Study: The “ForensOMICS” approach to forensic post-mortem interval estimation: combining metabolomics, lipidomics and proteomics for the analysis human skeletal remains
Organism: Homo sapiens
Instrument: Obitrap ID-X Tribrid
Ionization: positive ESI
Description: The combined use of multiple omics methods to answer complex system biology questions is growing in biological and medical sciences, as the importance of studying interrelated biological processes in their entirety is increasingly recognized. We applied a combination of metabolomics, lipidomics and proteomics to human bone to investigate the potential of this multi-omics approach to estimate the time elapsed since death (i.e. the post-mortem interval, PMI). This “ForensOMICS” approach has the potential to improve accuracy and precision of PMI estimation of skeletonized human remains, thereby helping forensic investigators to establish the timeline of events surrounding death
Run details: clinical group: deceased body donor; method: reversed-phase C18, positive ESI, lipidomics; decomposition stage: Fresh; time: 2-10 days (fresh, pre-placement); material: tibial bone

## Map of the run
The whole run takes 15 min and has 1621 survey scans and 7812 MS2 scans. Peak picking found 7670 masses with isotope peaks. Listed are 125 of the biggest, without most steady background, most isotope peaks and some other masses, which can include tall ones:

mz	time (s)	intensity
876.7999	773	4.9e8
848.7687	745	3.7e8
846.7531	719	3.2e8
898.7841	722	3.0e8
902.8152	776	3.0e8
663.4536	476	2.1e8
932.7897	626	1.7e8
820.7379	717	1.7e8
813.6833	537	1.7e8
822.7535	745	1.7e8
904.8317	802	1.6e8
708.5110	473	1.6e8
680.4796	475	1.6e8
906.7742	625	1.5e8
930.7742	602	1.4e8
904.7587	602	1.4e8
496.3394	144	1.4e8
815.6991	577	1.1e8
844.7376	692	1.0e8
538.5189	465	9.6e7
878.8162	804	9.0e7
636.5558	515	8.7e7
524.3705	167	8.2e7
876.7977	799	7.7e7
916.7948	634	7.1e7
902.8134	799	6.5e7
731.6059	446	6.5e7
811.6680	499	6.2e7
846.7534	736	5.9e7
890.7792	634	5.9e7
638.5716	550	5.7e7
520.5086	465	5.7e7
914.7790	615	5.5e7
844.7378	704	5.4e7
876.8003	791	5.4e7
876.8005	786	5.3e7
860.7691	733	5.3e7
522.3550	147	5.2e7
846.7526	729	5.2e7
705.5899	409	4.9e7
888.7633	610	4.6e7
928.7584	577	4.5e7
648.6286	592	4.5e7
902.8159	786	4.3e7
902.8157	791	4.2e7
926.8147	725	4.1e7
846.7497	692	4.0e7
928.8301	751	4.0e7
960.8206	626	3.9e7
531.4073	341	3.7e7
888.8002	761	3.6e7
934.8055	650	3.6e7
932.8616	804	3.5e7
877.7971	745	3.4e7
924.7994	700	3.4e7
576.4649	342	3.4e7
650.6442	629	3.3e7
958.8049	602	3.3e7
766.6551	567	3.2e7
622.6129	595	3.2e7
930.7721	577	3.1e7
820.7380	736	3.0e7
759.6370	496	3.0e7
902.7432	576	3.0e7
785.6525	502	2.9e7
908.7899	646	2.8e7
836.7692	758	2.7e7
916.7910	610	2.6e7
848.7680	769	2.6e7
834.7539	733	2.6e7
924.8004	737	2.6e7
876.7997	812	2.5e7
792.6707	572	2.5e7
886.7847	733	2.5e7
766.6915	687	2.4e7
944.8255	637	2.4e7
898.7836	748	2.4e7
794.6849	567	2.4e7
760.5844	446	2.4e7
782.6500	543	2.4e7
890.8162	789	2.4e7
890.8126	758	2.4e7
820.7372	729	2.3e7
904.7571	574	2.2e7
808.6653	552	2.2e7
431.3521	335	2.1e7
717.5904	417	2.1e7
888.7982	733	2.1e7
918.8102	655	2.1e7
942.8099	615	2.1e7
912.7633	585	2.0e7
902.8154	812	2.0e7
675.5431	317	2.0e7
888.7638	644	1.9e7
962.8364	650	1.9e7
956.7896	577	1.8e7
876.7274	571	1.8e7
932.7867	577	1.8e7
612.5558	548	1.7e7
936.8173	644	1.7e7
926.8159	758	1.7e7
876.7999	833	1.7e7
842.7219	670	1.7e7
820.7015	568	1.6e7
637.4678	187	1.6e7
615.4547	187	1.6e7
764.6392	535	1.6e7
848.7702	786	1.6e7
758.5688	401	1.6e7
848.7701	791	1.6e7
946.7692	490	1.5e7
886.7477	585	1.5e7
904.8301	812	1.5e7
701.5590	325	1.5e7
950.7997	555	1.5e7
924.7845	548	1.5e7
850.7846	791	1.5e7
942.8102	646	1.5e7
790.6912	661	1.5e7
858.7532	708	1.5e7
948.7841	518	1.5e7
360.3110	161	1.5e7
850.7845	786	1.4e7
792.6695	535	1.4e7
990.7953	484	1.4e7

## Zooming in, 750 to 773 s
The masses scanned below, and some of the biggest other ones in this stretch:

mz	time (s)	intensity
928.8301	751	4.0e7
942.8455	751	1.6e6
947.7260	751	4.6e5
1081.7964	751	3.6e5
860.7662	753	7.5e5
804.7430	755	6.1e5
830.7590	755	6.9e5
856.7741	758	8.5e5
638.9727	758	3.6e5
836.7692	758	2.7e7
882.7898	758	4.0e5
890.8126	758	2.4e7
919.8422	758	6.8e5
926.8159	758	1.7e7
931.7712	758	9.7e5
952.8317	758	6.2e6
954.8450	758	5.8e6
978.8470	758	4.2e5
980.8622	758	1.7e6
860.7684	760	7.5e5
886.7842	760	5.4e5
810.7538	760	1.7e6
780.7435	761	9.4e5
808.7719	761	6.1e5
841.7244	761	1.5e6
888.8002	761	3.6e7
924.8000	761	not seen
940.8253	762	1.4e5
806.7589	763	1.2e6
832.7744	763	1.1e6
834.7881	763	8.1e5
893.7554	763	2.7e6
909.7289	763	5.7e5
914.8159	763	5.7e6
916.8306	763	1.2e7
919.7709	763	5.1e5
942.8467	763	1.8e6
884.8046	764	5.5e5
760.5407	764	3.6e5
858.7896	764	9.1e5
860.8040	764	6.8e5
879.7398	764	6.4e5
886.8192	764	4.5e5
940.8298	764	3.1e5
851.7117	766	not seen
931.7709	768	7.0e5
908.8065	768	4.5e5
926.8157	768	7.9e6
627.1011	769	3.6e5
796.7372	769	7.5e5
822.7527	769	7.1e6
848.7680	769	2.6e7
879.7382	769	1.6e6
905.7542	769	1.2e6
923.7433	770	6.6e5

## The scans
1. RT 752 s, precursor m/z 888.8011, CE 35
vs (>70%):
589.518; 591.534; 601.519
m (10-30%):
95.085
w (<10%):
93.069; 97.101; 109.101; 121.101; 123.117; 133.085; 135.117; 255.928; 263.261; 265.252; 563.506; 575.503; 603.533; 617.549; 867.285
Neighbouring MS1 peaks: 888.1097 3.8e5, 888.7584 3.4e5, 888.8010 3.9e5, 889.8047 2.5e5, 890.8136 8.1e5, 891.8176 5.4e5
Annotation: Lipid: TG 53:3 (C56H102O6, [M+NH4]+). Sum composition; the individual chains are not resolved.
Peak formulas, by exact mass:
  m/z 93.069 C7H9+
  m/z 95.085 C7H11+
  m/z 97.101 C7H13+
  m/z 109.101 C8H13+
  m/z 121.101 C9H13+
  m/z 123.117 C9H15+
  m/z 135.117 C10H15+
  m/z 265.252 C18H33O+
  m/z 575.503 C37H67O4+
  m/z 589.518 C38H69O4+
  m/z 591.534 C38H71O4+
  m/z 601.519 C39H69O4+
  m/z 603.533 C39H71O4+
  m/z 617.549 C40H73O4+

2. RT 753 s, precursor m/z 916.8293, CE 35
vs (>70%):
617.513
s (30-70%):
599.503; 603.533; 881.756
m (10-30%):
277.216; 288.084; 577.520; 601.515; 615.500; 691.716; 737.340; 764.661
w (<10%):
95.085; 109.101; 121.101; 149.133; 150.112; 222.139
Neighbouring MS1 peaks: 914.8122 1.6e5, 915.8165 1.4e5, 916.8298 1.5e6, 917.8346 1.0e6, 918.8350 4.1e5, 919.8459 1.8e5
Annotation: Ion formula probably C58H110NO6+.
Peak formulas, by exact mass:
  m/z 95.085 C7H11+
  m/z 109.101 C8H13+
  m/z 121.101 C9H13+
  m/z 149.133 C11H17+
  m/z 150.112 C6H16NO3+
  m/z 277.216 C18H29O2+
  m/z 577.520 C37H69O4+
  m/z 603.533 C39H71O4+
  m/z 617.513 C39H69O5+

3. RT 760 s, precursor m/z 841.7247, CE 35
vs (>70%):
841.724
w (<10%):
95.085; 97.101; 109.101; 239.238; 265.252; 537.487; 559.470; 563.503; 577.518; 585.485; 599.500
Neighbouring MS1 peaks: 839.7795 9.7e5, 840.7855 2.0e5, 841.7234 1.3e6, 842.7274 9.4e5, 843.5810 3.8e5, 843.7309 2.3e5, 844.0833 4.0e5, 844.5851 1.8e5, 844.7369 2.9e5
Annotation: Likely formula C52H98O6 ([M+Na]+, ion C52H98NaO6+). Confidence 0.97. Class: Glycerolipids.
Peak formulas, by exact mass:
  m/z 95.085 C7H11+
  m/z 97.101 C7H13+
  m/z 109.101 C8H13+
  m/z 265.252 C18H33O+
  m/z 537.487 C34H65O4+
  m/z 563.503 C36H67O4+
  m/z 577.518 C37H69O4+
  m/z 585.485 C36H66NaO4+
  m/z 599.500 C37H68NaO4+
  m/z 841.724 precursor

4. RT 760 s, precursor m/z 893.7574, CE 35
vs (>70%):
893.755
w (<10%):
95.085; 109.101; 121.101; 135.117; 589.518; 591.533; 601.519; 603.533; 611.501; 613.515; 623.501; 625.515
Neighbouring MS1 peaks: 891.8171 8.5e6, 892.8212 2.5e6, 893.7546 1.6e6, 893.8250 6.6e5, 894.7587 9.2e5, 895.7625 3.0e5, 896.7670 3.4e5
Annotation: Appears at about the same time as scan 1, and the two masses fit one molecule, C56H102O6, as [M+NH4]+ there and [M+Na]+ here. The ion is then C56H102NaO6+.
Peak formulas, by exact mass:
  m/z 95.085 C7H11+
  m/z 109.101 C8H13+
  m/z 121.101 C9H13+
  m/z 135.117 C10H15+
  m/z 589.518 C38H69O4+
  m/z 591.533 C38H71O4+
  m/z 601.519 C39H69O4+
  m/z 603.533 C39H71O4+
  m/z 623.501 C39H68NaO4+
  m/z 893.755 precursor

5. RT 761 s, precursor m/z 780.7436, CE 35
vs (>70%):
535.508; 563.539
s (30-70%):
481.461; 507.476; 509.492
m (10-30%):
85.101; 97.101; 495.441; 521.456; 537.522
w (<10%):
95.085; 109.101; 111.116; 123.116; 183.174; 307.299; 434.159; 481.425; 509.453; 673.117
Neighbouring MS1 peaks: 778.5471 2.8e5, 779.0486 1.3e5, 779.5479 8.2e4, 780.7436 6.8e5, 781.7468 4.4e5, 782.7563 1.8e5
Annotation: Likely formula C49H94O5 ([M+NH4]+, ion C49H98NO5+). Confidence 0.99. Class: Glycerolipids.
Peak formulas, by exact mass:
  m/z 85.101 C6H13+
  m/z 95.085 C7H11+
  m/z 97.101 C7H13+
  m/z 109.101 C8H13+
  m/z 111.116 C8H15+
  m/z 183.174 C12H23O+
  m/z 307.299 C21H39O+
  m/z 481.425 C30H57O4+
  m/z 481.461 C31H61O3+
  m/z 495.441 C31H59O4+
  m/z 507.476 C33H63O3+
  m/z 509.492 C33H65O3+
  m/z 535.508 C35H67O3+
  m/z 537.522 C35H69O3+
  m/z 563.539 C37H71O3+

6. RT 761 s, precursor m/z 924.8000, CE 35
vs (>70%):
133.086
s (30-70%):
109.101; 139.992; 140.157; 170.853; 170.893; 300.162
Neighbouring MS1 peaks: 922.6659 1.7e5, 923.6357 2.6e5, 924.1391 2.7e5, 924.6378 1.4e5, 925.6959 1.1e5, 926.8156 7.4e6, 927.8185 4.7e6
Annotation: Likely formula C59H102O6 ([M+NH4]+, ion C59H106NO6+).

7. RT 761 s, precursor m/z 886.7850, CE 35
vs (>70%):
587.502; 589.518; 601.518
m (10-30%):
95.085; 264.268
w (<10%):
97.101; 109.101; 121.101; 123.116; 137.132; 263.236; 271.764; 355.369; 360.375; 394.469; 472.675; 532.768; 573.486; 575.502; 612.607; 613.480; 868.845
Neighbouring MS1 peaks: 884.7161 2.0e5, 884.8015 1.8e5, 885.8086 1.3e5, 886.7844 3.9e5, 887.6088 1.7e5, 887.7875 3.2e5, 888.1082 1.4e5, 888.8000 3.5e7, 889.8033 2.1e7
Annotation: The ion is C56H104NO6+. Confidence 0.99. Class: Glycerolipids.
Peak formulas, by exact mass:
  m/z 95.085 C7H11+
  m/z 97.101 C7H13+
  m/z 109.101 C8H13+
  m/z 121.101 C9H13+
  m/z 123.116 C9H15+
  m/z 137.132 C10H17+
  m/z 263.236 C18H31O+
  m/z 264.268 C18H34N+
  m/z 575.502 C37H67O4+
  m/z 587.502 C38H67O4+
  m/z 589.518 C38H69O4+
  m/z 601.518 C39H69O4+
  m/z 612.607 C42H78NO+

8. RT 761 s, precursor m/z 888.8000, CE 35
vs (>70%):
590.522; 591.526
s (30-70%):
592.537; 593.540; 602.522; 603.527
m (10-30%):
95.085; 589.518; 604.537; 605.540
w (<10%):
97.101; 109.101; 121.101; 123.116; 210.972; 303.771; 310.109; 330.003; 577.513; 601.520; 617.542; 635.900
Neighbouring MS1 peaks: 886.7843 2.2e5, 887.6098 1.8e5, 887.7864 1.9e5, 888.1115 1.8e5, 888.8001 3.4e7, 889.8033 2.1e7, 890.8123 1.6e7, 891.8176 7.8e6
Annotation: The ion is C56H106NO6+.

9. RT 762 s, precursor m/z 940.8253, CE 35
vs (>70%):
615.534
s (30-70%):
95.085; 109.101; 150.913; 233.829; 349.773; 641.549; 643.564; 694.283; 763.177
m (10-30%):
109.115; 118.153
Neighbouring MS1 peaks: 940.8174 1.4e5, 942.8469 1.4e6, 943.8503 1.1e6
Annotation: Ion formula probably C60H108NO6+. What was isolated is the M+2 isotope of that ion. Confidence 0.58.

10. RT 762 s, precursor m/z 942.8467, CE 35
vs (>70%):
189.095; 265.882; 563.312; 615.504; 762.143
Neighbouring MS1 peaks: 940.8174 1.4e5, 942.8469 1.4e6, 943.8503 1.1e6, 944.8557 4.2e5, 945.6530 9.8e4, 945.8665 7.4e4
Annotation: Ion formula probably C60H112NO6+. Much of the strong signal is not assigned to this ion.

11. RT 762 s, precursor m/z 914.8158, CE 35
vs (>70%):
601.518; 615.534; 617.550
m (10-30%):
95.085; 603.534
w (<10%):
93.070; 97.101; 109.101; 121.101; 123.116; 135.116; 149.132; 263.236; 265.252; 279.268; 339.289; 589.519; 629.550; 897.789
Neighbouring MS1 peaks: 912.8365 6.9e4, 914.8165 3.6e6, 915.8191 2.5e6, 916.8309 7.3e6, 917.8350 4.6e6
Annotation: Lipid: TG 55:4 (C58H104O6, [M+NH4]+).
Peak formulas, by exact mass:
  m/z 93.070 C7H9+
  m/z 95.085 C7H11+
  m/z 97.101 C7H13+
  m/z 109.101 C8H13+
  m/z 121.101 C9H13+
  m/z 123.116 C9H15+
  m/z 135.116 C10H15+
  m/z 263.236 C18H31O+
  m/z 265.252 C18H33O+
  m/z 589.519 C38H69O4+
  m/z 601.518 C39H69O4+
  m/z 603.534 C39H71O4+
  m/z 615.534 C40H71O4+
  m/z 617.550 C40H73O4+
  m/z 897.789 C58H105O6+

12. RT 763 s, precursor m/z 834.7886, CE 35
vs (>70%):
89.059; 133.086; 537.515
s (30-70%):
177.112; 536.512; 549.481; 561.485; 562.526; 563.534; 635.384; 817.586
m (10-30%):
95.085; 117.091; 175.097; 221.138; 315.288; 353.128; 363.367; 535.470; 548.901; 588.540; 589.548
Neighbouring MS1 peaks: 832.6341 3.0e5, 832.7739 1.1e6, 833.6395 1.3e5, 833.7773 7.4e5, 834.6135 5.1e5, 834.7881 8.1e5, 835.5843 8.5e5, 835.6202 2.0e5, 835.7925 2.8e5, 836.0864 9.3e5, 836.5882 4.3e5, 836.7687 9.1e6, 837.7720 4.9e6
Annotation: Ion formula probably C53H104NO5+. This scan alone may not settle the call.

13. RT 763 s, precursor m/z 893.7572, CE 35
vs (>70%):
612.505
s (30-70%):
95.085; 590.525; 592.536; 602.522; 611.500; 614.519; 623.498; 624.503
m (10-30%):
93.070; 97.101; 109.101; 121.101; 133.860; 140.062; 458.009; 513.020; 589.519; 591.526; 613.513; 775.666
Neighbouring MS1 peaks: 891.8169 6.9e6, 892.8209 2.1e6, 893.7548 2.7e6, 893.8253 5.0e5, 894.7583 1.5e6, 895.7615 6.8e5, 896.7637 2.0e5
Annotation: Appears at about the same time as scan 1, and the two masses fit one molecule, C56H102O6, as [M+NH4]+ there and [M+Na]+ here. That would make the ion C56H102NaO6+.

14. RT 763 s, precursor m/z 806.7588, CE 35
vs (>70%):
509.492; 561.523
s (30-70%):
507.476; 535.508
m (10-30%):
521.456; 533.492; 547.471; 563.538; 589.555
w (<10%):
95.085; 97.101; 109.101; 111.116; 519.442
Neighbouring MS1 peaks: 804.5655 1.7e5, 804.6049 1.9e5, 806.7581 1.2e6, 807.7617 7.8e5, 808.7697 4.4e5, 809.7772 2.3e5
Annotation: Likely formula C51H96O5 ([M+NH4]+, ion C51H100NO5+). Confidence 0.95. Class: Glycerolipids.
Peak formulas, by exact mass:
  m/z 95.085 C7H11+
  m/z 97.101 C7H13+
  m/z 109.101 C8H13+
  m/z 111.116 C8H15+
  m/z 507.476 C33H63O3+
  m/z 509.492 C33H65O3+
  m/z 521.456 C33H61O4+
  m/z 533.492 C35H65O3+
  m/z 535.508 C35H67O3+
  m/z 561.523 C37H69O3+
  m/z 563.538 C37H71O3+
  m/z 589.555 C39H73O3+

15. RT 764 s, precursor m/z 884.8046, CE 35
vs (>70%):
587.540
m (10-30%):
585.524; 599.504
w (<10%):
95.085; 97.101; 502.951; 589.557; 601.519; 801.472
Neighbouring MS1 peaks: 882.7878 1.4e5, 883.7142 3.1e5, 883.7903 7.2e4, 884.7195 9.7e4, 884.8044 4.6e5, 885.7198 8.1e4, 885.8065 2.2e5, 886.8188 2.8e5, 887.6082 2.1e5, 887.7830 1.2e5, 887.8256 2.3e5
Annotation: Likely formula C57H102O5 ([M+NH4]+, ion C57H106NO5+). Confidence 0.85.
Peak formulas, by exact mass:
  m/z 95.085 C7H11+
  m/z 97.101 C7H13+
  m/z 585.524 C39H69O3+
  m/z 587.540 C39H71O3+
  m/z 599.504 C39H67O4+

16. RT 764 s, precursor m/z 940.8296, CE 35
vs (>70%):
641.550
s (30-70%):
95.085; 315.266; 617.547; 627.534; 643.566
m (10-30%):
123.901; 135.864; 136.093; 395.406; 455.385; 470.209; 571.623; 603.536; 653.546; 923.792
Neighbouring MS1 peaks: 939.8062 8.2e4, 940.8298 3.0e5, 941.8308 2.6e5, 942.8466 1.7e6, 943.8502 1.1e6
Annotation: The ion is C60H110NO6+. Confidence 1.00. Class: Glycerolipids.
Peak formulas, by exact mass:
  m/z 95.085 C7H11+
  m/z 617.547 C40H73O4+
  m/z 627.534 C41H71O4+
  m/z 641.550 C42H73O4+
  m/z 643.566 C42H75O4+

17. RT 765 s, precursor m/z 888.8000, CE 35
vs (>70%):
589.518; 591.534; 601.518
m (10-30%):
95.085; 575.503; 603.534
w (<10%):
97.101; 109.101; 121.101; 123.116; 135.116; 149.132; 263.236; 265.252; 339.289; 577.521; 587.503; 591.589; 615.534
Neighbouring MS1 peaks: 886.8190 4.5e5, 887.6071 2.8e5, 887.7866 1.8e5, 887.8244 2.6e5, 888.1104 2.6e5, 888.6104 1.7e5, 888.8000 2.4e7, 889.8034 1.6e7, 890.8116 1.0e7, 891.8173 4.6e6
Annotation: Level 3: TG 53:3 | C56H102O6 | [M+NH4]+.
Peak formulas, by exact mass:
  m/z 95.085 C7H11+
  m/z 97.101 C7H13+
  m/z 109.101 C8H13+
  m/z 121.101 C9H13+
  m/z 123.116 C9H15+
  m/z 135.116 C10H15+
  m/z 263.236 C18H31O+
  m/z 265.252 C18H33O+
  m/z 575.503 C37H67O4+
  m/z 587.503 C38H67O4+
  m/z 589.518 C38H69O4+
  m/z 591.534 C38H71O4+
  m/z 601.518 C39H69O4+
  m/z 603.534 C39H71O4+
  m/z 615.534 C40H71O4+

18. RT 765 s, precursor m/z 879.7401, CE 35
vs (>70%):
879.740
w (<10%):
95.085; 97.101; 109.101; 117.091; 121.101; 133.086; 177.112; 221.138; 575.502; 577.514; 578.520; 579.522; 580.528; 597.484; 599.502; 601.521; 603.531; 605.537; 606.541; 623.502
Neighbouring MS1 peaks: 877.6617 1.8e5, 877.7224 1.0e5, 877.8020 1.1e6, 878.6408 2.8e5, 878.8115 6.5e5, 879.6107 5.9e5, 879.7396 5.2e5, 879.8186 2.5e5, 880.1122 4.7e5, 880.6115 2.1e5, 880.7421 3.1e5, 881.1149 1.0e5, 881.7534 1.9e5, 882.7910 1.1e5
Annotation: Likely formula C55H100O6 ([M+Na]+, ion C55H100NaO6+). Confidence 0.91. Class: Glycerolipids. This scan alone may not settle the call. The spectrum may be mixed.
Peak formulas, by exact mass:
  m/z 95.085 C7H11+
  m/z 97.101 C7H13+
  m/z 109.101 C8H13+
  m/z 117.091 C6H13O2+
  m/z 121.101 C9H13+
  m/z 575.502 C37H67O4+
  m/z 577.514 C35H70NaO4+
  m/z 623.502 C39H68NaO4+
  m/z 879.740 precursor

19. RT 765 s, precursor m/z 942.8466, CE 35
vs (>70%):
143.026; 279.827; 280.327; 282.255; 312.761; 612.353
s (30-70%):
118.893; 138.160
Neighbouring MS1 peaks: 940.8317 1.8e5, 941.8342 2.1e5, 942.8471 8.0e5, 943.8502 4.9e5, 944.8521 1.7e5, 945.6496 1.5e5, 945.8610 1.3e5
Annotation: Ion formula probably C60H112NO6+. Much of the strong signal is not assigned to this ion.

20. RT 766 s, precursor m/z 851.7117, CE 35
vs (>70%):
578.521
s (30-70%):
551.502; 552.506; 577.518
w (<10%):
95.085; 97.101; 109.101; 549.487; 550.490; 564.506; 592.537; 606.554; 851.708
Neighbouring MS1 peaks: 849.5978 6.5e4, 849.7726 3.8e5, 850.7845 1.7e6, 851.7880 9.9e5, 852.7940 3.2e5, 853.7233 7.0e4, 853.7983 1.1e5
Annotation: Ion formula probably C53H96NaO6+.
Peak formulas, by exact mass:
  m/z 95.085 C7H11+
  m/z 109.101 C8H13+
  m/z 551.502 C35H67O4+
  m/z 577.518 C37H69O4+
  m/z 851.708 precursor

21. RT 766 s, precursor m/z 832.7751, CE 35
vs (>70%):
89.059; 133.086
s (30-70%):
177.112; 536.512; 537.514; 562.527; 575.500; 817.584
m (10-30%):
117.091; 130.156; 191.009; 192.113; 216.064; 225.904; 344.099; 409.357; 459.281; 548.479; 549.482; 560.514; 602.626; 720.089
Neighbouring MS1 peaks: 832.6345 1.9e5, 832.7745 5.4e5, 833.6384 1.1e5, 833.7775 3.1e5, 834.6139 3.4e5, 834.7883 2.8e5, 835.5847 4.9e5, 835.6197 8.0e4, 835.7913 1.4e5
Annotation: Ion formula probably C53H102NO5+.
Peak formulas, by exact mass:
  m/z 117.091 C6H13O2+
  m/z 192.113 C12H16O2+•
  m/z 548.479 C35H64O4+•
  m/z 560.514 C37H68O3+•
  m/z 575.500 C37H67O4+

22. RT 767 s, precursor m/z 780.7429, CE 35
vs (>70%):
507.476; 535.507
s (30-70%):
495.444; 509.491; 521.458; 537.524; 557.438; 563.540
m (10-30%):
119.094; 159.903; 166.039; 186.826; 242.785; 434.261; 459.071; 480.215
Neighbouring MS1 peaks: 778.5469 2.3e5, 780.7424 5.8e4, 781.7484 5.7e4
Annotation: Ion formula probably C49H98NO5+.
Peak formulas, by exact mass:
  m/z 507.476 C33H63O3+
  m/z 509.491 C33H65O3+
  m/z 535.507 C35H67O3+
  m/z 537.524 C35H69O3+
  m/z 563.540 C37H71O3+

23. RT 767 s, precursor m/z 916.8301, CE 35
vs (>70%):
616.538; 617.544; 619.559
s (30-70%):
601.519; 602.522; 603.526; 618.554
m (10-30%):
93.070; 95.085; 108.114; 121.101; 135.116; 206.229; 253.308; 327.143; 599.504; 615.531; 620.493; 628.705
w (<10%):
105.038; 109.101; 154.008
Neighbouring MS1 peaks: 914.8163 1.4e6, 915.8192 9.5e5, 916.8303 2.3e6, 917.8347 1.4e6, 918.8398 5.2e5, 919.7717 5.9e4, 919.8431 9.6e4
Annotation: The ion is C58H110NO6+.

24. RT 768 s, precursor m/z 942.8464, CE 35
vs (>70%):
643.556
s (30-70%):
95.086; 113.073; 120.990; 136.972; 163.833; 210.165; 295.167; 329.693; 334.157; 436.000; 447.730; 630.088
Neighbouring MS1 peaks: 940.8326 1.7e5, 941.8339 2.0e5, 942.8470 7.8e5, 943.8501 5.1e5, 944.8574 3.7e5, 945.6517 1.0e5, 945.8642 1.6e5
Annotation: Ion formula probably C60H112NO6+. Much of the strong signal is not assigned to this ion.

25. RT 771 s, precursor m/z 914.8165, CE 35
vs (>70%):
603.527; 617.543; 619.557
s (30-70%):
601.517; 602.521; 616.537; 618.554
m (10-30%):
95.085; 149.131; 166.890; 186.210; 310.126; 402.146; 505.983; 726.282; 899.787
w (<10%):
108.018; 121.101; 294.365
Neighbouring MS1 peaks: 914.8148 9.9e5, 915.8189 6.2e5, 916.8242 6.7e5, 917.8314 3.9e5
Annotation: The ion is C58H108NO6+.

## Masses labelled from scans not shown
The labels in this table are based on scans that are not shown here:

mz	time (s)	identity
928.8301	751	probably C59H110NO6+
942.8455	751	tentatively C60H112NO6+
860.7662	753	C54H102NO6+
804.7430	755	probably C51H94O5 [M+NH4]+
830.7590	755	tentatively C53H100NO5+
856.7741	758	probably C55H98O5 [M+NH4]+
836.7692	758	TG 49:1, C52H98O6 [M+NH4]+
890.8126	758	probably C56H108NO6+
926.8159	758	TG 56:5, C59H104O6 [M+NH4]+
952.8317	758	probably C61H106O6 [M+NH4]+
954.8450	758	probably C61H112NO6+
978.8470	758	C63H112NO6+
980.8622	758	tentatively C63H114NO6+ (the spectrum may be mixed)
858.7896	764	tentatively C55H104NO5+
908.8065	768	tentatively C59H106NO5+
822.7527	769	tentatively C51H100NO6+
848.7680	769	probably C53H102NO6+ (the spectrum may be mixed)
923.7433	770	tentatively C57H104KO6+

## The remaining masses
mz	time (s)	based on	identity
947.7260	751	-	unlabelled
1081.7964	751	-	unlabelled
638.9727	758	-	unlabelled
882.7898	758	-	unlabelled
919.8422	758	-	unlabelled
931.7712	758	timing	probably [M+Na]+ of the molecule that gives 926.8159 (TG 56:5)
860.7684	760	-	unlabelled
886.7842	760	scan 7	C56H104NO6+
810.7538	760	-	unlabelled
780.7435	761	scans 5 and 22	probably C49H94O5 [M+NH4]+
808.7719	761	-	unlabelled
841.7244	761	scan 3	probably C52H98O6 [M+Na]+
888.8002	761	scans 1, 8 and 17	TG 53:3, C56H102O6 [M+NH4]+
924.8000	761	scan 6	probably C59H102O6 [M+NH4]+ (not in the survey scan, so doubtful)
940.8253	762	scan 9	perhaps an isotope peak of C60H108NO6+
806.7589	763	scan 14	probably C51H96O5 [M+NH4]+
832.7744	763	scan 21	tentatively C53H102NO5+
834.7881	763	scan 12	tentatively C53H104NO5+
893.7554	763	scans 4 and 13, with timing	probably [M+Na]+ of the molecule that gives 888.8002 (TG 53:3)
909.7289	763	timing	probably [M+K]+ of the molecule that gives 888.8002 (TG 53:3)
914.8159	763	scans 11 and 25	TG 55:4, C58H104O6 [M+NH4]+
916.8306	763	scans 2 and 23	tentatively C58H110NO6+
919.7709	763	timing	probably [M+Na]+ of the molecule that gives 914.8159 (TG 55:4)
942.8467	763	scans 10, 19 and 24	tentatively C60H112NO6+ (the spectrum may be mixed)
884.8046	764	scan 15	probably C57H102O5 [M+NH4]+
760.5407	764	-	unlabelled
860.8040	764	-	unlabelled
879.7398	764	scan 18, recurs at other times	probably C55H100O6 [M+Na]+ (the spectrum may be mixed) (perhaps background, or a peak's tail)
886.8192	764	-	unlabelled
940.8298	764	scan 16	C60H110NO6+
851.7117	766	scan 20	tentatively C53H96NaO6+ (not in the survey scan, so doubtful)
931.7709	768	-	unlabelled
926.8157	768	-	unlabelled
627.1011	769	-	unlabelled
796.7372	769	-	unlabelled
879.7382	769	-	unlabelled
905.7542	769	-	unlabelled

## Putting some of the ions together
- At 758 s, 2 masses probably come from one molecule, TG 56:5 (C59H104O6): 926.8159 [M+NH4]+ and 931.7712 [M+Na]+.
- At 761 s, 3 masses probably come from one molecule, TG 53:3 (C56H102O6): 888.8002 [M+NH4]+, 893.7554 [M+Na]+ and 909.7289 [M+K]+.
- At 763 s, 2 masses probably come from one molecule, TG 55:4 (C58H104O6): 914.8159 [M+NH4]+ and 919.7709 [M+Na]+.